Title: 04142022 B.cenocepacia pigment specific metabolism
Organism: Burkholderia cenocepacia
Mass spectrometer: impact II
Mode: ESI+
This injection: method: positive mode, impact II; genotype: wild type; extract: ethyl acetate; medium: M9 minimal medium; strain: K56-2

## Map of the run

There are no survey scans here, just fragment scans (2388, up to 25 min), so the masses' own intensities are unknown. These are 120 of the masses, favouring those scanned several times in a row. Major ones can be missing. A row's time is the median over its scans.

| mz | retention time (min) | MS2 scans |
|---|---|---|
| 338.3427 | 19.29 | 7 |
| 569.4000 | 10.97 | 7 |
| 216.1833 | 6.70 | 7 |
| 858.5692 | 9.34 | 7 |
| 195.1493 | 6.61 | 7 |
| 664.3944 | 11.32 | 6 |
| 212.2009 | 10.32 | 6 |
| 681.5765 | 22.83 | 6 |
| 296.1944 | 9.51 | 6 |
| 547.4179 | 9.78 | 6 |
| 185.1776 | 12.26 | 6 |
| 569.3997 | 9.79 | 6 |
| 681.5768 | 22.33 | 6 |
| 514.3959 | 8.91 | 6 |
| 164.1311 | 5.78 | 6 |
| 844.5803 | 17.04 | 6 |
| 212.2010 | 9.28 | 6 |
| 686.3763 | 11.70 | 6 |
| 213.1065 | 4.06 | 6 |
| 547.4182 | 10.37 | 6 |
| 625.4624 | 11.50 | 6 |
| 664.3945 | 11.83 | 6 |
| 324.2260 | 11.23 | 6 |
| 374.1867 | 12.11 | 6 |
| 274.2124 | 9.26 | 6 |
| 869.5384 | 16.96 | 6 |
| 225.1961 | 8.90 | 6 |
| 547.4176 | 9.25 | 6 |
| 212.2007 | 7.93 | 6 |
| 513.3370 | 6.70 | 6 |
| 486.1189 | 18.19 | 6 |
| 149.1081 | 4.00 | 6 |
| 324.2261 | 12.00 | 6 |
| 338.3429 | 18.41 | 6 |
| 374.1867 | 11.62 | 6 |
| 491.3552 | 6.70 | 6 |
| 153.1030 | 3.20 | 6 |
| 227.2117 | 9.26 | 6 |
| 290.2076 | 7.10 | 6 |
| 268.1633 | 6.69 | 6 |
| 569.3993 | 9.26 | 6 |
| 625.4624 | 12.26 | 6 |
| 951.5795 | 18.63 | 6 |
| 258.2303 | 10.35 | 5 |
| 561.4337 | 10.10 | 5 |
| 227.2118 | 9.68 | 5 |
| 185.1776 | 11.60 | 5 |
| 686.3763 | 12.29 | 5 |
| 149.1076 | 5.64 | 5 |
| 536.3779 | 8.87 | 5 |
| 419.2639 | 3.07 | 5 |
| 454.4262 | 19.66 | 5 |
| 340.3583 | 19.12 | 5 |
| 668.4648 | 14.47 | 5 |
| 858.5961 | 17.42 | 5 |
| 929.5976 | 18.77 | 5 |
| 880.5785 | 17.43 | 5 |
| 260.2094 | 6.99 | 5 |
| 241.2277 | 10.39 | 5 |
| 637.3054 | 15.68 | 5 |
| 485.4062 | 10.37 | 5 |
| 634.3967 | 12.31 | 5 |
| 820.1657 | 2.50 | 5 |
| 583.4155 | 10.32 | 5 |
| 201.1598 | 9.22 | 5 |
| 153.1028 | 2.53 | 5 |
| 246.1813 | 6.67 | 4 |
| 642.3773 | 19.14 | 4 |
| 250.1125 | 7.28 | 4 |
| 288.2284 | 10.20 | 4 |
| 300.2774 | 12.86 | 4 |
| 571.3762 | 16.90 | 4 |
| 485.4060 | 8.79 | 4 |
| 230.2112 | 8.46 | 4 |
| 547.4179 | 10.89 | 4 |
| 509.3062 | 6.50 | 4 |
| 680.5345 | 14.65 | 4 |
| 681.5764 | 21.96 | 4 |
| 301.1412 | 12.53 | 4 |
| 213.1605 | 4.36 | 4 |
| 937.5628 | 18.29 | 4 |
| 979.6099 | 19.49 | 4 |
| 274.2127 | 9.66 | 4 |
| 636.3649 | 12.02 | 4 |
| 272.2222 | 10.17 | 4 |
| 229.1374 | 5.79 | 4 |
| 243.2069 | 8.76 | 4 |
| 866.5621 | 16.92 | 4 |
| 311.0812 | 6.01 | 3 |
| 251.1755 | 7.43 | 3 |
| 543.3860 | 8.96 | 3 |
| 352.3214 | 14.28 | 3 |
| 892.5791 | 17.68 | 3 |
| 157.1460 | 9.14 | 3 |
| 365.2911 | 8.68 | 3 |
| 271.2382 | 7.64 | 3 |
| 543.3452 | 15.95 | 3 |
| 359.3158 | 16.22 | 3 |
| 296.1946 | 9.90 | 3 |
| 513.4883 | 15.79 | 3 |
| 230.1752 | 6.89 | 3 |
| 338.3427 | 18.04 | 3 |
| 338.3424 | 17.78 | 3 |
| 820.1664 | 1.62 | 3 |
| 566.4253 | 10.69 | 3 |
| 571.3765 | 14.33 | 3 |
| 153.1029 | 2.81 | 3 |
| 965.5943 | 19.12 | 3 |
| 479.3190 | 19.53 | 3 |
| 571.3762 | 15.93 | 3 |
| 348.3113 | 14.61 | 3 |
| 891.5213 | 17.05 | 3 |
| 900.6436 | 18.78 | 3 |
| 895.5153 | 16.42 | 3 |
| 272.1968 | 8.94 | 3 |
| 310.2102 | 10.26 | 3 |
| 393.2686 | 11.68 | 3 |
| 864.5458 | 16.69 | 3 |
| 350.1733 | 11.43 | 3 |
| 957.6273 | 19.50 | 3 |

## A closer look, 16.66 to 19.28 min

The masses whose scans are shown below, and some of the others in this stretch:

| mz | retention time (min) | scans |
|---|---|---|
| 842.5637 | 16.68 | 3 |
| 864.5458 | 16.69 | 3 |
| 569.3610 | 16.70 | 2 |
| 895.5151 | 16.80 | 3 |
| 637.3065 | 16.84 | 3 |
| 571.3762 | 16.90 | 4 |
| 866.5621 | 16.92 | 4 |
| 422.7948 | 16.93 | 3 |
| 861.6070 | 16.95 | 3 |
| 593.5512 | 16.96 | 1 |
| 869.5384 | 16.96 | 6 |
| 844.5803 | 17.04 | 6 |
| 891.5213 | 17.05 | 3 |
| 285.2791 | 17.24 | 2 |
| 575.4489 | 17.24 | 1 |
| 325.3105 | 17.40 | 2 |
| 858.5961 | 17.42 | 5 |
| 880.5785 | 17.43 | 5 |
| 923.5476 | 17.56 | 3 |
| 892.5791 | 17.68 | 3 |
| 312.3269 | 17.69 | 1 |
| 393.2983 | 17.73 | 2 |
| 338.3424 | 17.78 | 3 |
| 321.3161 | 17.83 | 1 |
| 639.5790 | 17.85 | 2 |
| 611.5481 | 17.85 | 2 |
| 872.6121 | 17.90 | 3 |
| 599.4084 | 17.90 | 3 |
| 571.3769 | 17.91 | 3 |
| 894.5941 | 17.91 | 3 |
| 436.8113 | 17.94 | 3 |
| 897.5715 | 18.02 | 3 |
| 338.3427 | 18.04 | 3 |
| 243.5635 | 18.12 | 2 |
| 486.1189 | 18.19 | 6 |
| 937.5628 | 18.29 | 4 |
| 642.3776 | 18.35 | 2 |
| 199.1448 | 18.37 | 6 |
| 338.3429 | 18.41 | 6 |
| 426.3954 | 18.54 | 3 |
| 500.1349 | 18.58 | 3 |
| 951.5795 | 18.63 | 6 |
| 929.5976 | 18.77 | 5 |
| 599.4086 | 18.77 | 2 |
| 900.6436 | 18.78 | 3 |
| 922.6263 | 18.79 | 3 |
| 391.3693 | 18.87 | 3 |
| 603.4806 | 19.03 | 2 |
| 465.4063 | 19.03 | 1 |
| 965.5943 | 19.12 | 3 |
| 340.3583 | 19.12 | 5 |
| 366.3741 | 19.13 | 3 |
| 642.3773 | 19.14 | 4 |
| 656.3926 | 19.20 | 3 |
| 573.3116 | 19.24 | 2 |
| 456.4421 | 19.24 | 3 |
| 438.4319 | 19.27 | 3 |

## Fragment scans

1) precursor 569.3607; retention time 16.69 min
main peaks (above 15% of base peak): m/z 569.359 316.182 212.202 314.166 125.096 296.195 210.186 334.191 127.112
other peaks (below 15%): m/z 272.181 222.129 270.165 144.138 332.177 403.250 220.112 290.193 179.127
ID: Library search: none. Formula: undetermined. By mass alone: 127.112 C8H15O+.

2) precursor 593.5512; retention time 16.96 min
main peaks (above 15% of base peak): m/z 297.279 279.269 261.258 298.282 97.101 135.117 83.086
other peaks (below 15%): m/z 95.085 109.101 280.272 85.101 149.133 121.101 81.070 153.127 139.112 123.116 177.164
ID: Ion formula C38H73O4+; adduct and structure open.
Peak assignments:
81.070 C6H9+
83.086 C6H11+
85.101 C6H13+
95.085 C7H11+
97.101 C7H13+
109.101 C8H13+
121.101 C9H13+
123.116 C9H15+
135.117 C10H15+
139.112 C9H15O+
149.133 C11H17+
153.127 C10H17O+
177.164 C13H21+
261.258 C19H33+
279.269 C19H35O+
297.279 C19H37O2+

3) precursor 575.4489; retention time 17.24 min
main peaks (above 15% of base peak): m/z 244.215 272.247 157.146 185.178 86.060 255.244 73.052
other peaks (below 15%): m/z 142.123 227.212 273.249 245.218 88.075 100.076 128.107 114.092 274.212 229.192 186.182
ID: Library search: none. Formula: undetermined. By mass alone: 128.107 C7H14NO+, 114.092 C6H12NO+, 88.075 C4H10NO+, 86.060 C4H8NO+.

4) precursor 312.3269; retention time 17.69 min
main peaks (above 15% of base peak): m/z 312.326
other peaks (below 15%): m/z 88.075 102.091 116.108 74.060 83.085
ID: Ion C20H42NO+, likely [M+H]+ of C20H41NO; structure open. Likely class: Fatty Acyls.
Chance of each structure for C20H41NO [M+H]+:
0.50 Icosanamide, CCCCCCCCCCCCCCCCCCCC(N)=O
0.04 3,7,11,15-tetramethylhexadecanamide, CC(C)CCCC(C)CCCC(C)CCCC(C)CC(N)=O
0.46 none of these
Peak assignments:
74.060 C3H8NO+
83.085 C6H11+
88.075 C4H10NO+
102.091 C5H12NO+
116.108 C6H14NO+
312.326 C20H42NO+ (precursor)

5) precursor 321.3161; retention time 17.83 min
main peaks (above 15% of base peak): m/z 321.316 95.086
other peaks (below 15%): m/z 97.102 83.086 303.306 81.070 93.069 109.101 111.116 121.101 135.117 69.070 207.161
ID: Best ion formula, uncertain: C22H41O+. Another ion of the same compound would help confirm this.
Peak assignments:
69.070 C5H9+
81.070 C6H9+
83.086 C6H11+
93.069 C7H9+
95.086 C7H11+
97.102 C7H13+
109.101 C8H13+
111.116 C8H15+
121.101 C9H13+
135.117 C10H15+
303.306 C22H39+ loss of H2O
321.316 C22H41O+ (precursor)

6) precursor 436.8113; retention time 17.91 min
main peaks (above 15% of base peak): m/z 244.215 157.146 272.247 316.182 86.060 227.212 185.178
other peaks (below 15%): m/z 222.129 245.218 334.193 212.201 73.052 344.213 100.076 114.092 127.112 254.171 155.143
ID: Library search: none. Formula: undetermined. By mass alone: 155.143 C10H19O+, 127.112 C8H15O+, 114.092 C6H12NO+, 86.060 C4H8NO+.

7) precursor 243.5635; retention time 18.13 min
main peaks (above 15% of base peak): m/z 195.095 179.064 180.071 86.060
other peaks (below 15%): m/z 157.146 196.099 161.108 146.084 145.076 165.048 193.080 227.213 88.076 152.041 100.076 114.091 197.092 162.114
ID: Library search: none. Formula: undetermined.

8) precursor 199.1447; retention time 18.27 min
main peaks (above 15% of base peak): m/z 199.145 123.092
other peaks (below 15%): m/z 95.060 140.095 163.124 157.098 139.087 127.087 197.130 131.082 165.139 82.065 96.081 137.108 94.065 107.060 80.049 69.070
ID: Best ion formula, uncertain: C10H19N2O2+.
Peak assignments:
69.070 C5H9+
80.049 C5H6N+
82.065 C5H8N+
94.065 C6H8N+
95.060 C5H7N2+
96.081 C6H10N+
107.060 C6H7N2+
123.092 C7H11N2+ loss of C3H8O2
127.087 C6H11N2O+ loss of C4H8O
131.082 C5H11N2O2+ loss of C5H8
137.108 C8H13N2+ loss of C2H6O2
139.087 C7H11N2O+ loss of C3H8O
157.098 C7H13N2O2+ loss of C3H6
199.145 C10H19N2O2+ (precursor)

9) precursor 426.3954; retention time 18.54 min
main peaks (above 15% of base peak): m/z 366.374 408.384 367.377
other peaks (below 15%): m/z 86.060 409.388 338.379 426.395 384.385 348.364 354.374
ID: Ion C26H52NO3+, likely [M+H]+ of C26H51NO3; structure open.
Chance of each structure for C26H51NO3 [M+H]+:
0.12 CCCCCCCCCCCCCCCCCCCCCC(=O)C(CO)NC(C)=O (in silico)
0.88 none of these
Peak assignments:
86.060 C4H8NO+
338.379 C23H48N+ loss of C3H4O3
348.364 C24H46N+ loss of C2H6O3
366.374 C24H48NO+ loss of C2H4O2
384.385 C24H50NO2+ loss of C2H2O
408.384 C26H50NO2+ loss of H2O
426.395 C26H52NO3+ (precursor)

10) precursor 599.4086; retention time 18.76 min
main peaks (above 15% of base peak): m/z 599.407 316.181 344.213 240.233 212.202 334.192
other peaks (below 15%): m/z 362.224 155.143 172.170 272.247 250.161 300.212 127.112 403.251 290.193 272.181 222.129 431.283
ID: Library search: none. Formula: undetermined. By mass alone: 155.143 C10H19O+.

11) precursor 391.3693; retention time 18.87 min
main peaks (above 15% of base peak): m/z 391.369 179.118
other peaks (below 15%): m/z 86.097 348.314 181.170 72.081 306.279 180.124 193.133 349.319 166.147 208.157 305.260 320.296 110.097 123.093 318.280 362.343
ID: Best ion formula, uncertain: C25H47N2O+.
Peak assignments:
72.081 C4H10N+
86.097 C5H12N+
110.097 C7H12N+
123.093 C7H11N2+
179.118 C10H15N2O+
181.170 C11H21N2+
193.133 C11H17N2O+
208.157 C12H20N2O+•
305.260 C19H33N2O+ loss of C6H14
306.279 C20H36NO+ loss of C5H11N
318.280 C21H36NO+ loss of C4H11N
320.296 C21H38NO+ loss of C4H9N
348.314 C22H40N2O+•
362.343 C24H44NO+ loss of CH3N
391.369 C25H47N2O+ (precursor)

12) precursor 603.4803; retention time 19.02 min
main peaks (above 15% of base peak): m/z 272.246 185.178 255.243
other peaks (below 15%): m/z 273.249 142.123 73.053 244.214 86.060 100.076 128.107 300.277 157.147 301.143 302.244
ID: Best ion formula, uncertain: C30H63N6O6+.
Chance of each structure for C15H31N3O3 [2M+H]+:
0.21 CCCCCCCCCC(=O)NCC(C(C)C)[N+]([O-])=NO (in silico)
0.79 none of these
Peak assignments:
86.060 C4H8NO+
100.076 C5H10NO+
128.107 C7H14NO+
142.123 C8H16NO+
244.214 C11H26N5O+
255.243 C15H31N2O+
300.277 C15H34N5O+
302.244 C15H32N3O3+

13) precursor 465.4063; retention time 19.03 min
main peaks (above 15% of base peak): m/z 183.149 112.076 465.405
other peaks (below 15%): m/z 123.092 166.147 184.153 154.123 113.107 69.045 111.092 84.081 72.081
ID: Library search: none. Tentative formulas, best first: C28H53N2O3+ 0.85. Top candidate: [M+H]+ of C28H52N2O3. If C28H53N2O3+: peaks explained: 183.149 C10H19N2O+, 154.123 C9H16NO+, 123.092 C7H11N2+, 113.107 C6H13N2+, 112.076 C6H10NO+, 111.092 C6H11N2+, 84.081 C5H10N+, 72.081 C4H10N+, 69.045 C3H5N2+.

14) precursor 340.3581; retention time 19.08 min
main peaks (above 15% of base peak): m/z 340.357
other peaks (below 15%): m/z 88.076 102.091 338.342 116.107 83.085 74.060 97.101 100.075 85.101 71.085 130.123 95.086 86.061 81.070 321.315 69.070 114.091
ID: Likely Docosanamide, CCCCCCCCCCCCCCCCCCCCCC(N)=O or a close isomer (C22H45NO, [M+H]+). Likely class: Fatty Acyls.
Peak assignments:
69.070 C5H9+
71.085 C5H11+
74.060 C3H8NO+
81.070 C6H9+
83.085 C6H11+
85.101 C6H13+
86.061 C4H8NO+
88.076 C4H10NO+
95.086 C7H11+
97.101 C7H13+
100.075 C5H10NO+
102.091 C5H12NO+
114.091 C6H12NO+
116.107 C6H14NO+
130.123 C7H16NO+
340.357 C22H46NO+ (precursor)

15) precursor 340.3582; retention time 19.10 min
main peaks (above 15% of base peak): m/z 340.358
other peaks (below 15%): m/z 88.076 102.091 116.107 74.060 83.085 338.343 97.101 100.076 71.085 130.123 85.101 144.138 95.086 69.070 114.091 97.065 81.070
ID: Likely Docosanamide, CCCCCCCCCCCCCCCCCCCCCC(N)=O or a close isomer (C22H45NO, [M+H]+).
Peak assignments:
69.070 C5H9+
71.085 C5H11+
74.060 C3H8NO+
81.070 C6H9+
83.085 C6H11+
85.101 C6H13+
88.076 C4H10NO+
95.086 C7H11+
97.065 C6H9O+
97.101 C7H13+
100.076 C5H10NO+
102.091 C5H12NO+
114.091 C6H12NO+
116.107 C6H14NO+
130.123 C7H16NO+
144.138 C8H18NO+
340.358 C22H46NO+ (precursor)

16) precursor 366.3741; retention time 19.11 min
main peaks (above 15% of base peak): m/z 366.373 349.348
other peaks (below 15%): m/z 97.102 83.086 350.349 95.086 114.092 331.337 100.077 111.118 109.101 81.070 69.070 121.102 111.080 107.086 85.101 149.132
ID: Tentatively the lipid FA 24:1 amide (C24H47NO, [M+H]+).
Peak assignments:
69.070 C5H9+
81.070 C6H9+
83.086 C6H11+
85.101 C6H13+
95.086 C7H11+
97.102 C7H13+
100.077 C5H10NO+
107.086 C8H11+
109.101 C8H13+
111.080 C7H11O+
111.118 C8H15+
114.092 C6H12NO+
121.102 C9H13+
149.132 C11H17+
331.337 C24H43+ loss of H2O + NH3
349.348 C24H45O+ loss of NH3
366.373 C24H48NO+ (precursor)

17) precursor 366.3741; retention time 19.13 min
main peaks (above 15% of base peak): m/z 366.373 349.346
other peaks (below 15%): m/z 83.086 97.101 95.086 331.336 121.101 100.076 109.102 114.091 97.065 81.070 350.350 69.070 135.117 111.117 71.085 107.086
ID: Ion C24H48NO+, likely [M+H]+ of C24H47NO; structure open.
Peak assignments:
69.070 C5H9+
71.085 C5H11+
81.070 C6H9+
83.086 C6H11+
95.086 C7H11+
97.065 C6H9O+
97.101 C7H13+
100.076 C5H10NO+
107.086 C8H11+
109.102 C8H13+
111.117 C8H15+
114.091 C6H12NO+
121.101 C9H13+
135.117 C10H15+
331.336 C24H43+ loss of H2O + NH3
349.346 C24H45O+ loss of NH3
366.373 C24H48NO+ (precursor)

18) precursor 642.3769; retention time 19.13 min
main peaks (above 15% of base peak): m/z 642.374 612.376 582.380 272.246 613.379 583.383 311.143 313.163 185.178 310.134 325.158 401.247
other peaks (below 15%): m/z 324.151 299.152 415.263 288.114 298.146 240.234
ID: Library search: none. Formula: undetermined.

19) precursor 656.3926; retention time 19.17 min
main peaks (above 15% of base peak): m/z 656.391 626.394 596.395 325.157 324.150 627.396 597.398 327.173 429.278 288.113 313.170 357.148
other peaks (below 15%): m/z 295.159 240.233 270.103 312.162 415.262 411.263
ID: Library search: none. Tentative formulas, best first: C34H59NO9P+ 0.19.

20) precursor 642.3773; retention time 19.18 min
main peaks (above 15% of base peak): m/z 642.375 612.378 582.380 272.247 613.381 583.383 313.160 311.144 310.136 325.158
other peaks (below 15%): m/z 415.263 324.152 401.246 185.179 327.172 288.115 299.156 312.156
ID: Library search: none. Formula: undetermined.

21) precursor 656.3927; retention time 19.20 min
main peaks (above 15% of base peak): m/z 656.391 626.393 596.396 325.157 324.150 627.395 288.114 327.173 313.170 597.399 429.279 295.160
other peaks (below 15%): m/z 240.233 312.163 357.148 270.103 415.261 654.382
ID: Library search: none. Tentative formulas, best first: C34H59NO9P+ 0.31.

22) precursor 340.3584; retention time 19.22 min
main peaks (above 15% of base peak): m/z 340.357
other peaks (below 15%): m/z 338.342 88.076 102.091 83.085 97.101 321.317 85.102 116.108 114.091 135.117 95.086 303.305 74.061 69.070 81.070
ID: Ion formula C22H46NO+; adduct and structure open. Likely class: Fatty Acyls.
Peak assignments:
69.070 C5H9+
74.061 C3H8NO+
81.070 C6H9+
83.085 C6H11+
85.102 C6H13+
88.076 C4H10NO+
95.086 C7H11+
97.101 C7H13+
102.091 C5H12NO+
114.091 C6H12NO+
135.117 C10H15+
340.357 C22H46NO+ (precursor)

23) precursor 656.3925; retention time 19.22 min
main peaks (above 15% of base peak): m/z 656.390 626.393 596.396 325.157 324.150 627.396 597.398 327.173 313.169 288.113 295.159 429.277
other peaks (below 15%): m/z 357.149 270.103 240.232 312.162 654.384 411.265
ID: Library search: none. Tentative formulas, best first: C34H59NO9P+ 0.33.

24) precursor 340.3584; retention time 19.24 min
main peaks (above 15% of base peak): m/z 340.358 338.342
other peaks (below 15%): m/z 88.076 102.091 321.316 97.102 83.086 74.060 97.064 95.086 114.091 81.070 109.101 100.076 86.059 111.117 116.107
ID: Ion C22H46NO+, likely [M+H]+ of C22H45NO; structure open.
Chance of each structure for C22H45NO [M+H]+:
0.07 Docosanamide, CCCCCCCCCCCCCCCCCCCCCC(N)=O
0.07 4-octadecylmorpholine, CCCCCCCCCCCCCCCCCCN1CCOCC1
0.86 none of these
Peak assignments:
74.060 C3H8NO+
81.070 C6H9+
83.086 C6H11+
86.059 C4H8NO+
88.076 C4H10NO+
95.086 C7H11+
97.064 C6H9O+
97.102 C7H13+
100.076 C5H10NO+
102.091 C5H12NO+
109.101 C8H13+
111.117 C8H15+
114.091 C6H12NO+
116.107 C6H14NO+
340.358 C22H46NO+ (precursor)

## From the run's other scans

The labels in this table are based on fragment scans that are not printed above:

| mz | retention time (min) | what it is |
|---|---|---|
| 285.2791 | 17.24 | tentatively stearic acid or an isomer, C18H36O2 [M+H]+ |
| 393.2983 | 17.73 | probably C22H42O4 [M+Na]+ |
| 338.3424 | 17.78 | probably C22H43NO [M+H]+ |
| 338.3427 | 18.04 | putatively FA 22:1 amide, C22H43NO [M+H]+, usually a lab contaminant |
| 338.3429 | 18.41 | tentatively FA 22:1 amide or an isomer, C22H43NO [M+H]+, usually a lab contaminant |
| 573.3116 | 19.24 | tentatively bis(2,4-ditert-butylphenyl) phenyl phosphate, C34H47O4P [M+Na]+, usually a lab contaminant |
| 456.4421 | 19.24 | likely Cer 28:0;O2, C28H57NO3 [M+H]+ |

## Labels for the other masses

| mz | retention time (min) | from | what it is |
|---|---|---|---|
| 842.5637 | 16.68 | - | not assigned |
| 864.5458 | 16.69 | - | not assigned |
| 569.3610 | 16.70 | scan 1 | not assigned |
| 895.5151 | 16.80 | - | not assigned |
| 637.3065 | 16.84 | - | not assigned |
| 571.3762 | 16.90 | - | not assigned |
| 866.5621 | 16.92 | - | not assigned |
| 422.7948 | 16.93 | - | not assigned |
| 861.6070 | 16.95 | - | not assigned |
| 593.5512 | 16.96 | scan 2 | C38H73O4+ |
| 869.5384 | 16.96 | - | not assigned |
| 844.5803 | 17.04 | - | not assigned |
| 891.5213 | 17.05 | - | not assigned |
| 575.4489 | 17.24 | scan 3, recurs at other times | not assigned (perhaps background, or a peak's tail) |
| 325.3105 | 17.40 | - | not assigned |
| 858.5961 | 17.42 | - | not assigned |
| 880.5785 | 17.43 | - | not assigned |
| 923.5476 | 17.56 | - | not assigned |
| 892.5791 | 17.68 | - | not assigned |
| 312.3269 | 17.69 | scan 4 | probably C20H41NO [M+H]+ |
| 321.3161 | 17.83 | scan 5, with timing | probably [M+H-NH3]+ of the molecule that gives 338.3424 (C22H43NO) |
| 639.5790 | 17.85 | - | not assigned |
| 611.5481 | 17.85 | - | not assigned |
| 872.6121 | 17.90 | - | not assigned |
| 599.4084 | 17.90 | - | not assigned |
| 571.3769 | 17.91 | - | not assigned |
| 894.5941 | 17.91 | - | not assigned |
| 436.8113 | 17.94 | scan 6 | not assigned |
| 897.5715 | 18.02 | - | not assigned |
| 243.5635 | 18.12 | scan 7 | not assigned |
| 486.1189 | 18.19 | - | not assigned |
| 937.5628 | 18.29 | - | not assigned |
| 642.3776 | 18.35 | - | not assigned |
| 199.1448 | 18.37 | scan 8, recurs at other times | tentatively C10H19N2O2+ (perhaps background, or a peak's tail) |
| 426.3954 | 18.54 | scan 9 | probably C26H51NO3 [M+H]+ |
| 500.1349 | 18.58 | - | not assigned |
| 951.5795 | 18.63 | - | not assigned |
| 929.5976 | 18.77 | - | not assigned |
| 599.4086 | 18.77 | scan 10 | not assigned |
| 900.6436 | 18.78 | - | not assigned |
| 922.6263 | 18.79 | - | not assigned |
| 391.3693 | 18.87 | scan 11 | tentatively C25H47N2O+ |
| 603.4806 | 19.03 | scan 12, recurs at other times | tentatively C30H63N6O6+ (perhaps background, or a peak's tail) |
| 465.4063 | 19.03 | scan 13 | not assigned |
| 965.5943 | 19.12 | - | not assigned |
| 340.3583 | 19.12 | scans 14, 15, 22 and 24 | likely Docosanamide or an isomer, C22H45NO [M+H]+, usually a lab contaminant |
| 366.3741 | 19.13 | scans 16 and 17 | tentatively FA 24:1 amide, C24H47NO [M+H]+, usually a lab contaminant |
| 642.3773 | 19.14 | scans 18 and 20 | not assigned |
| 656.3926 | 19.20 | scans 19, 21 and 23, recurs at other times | not assigned (perhaps background, or a peak's tail) |
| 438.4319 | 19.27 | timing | probably [M+H-H2O]+ of the molecule that gives 456.4421 (likely Cer 28:0;O2) |

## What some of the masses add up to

- At 17.78 min, 2 masses probably come from one molecule, C22H43NO: 338.3424 [M+H]+ and 321.3161 [M+H-NH3]+.
- At 19.24 min, 2 masses probably come from one molecule, likely Cer 28:0;O2 (C28H57NO3): 456.4421 [M+H]+ and 438.4319 [M+H-H2O]+.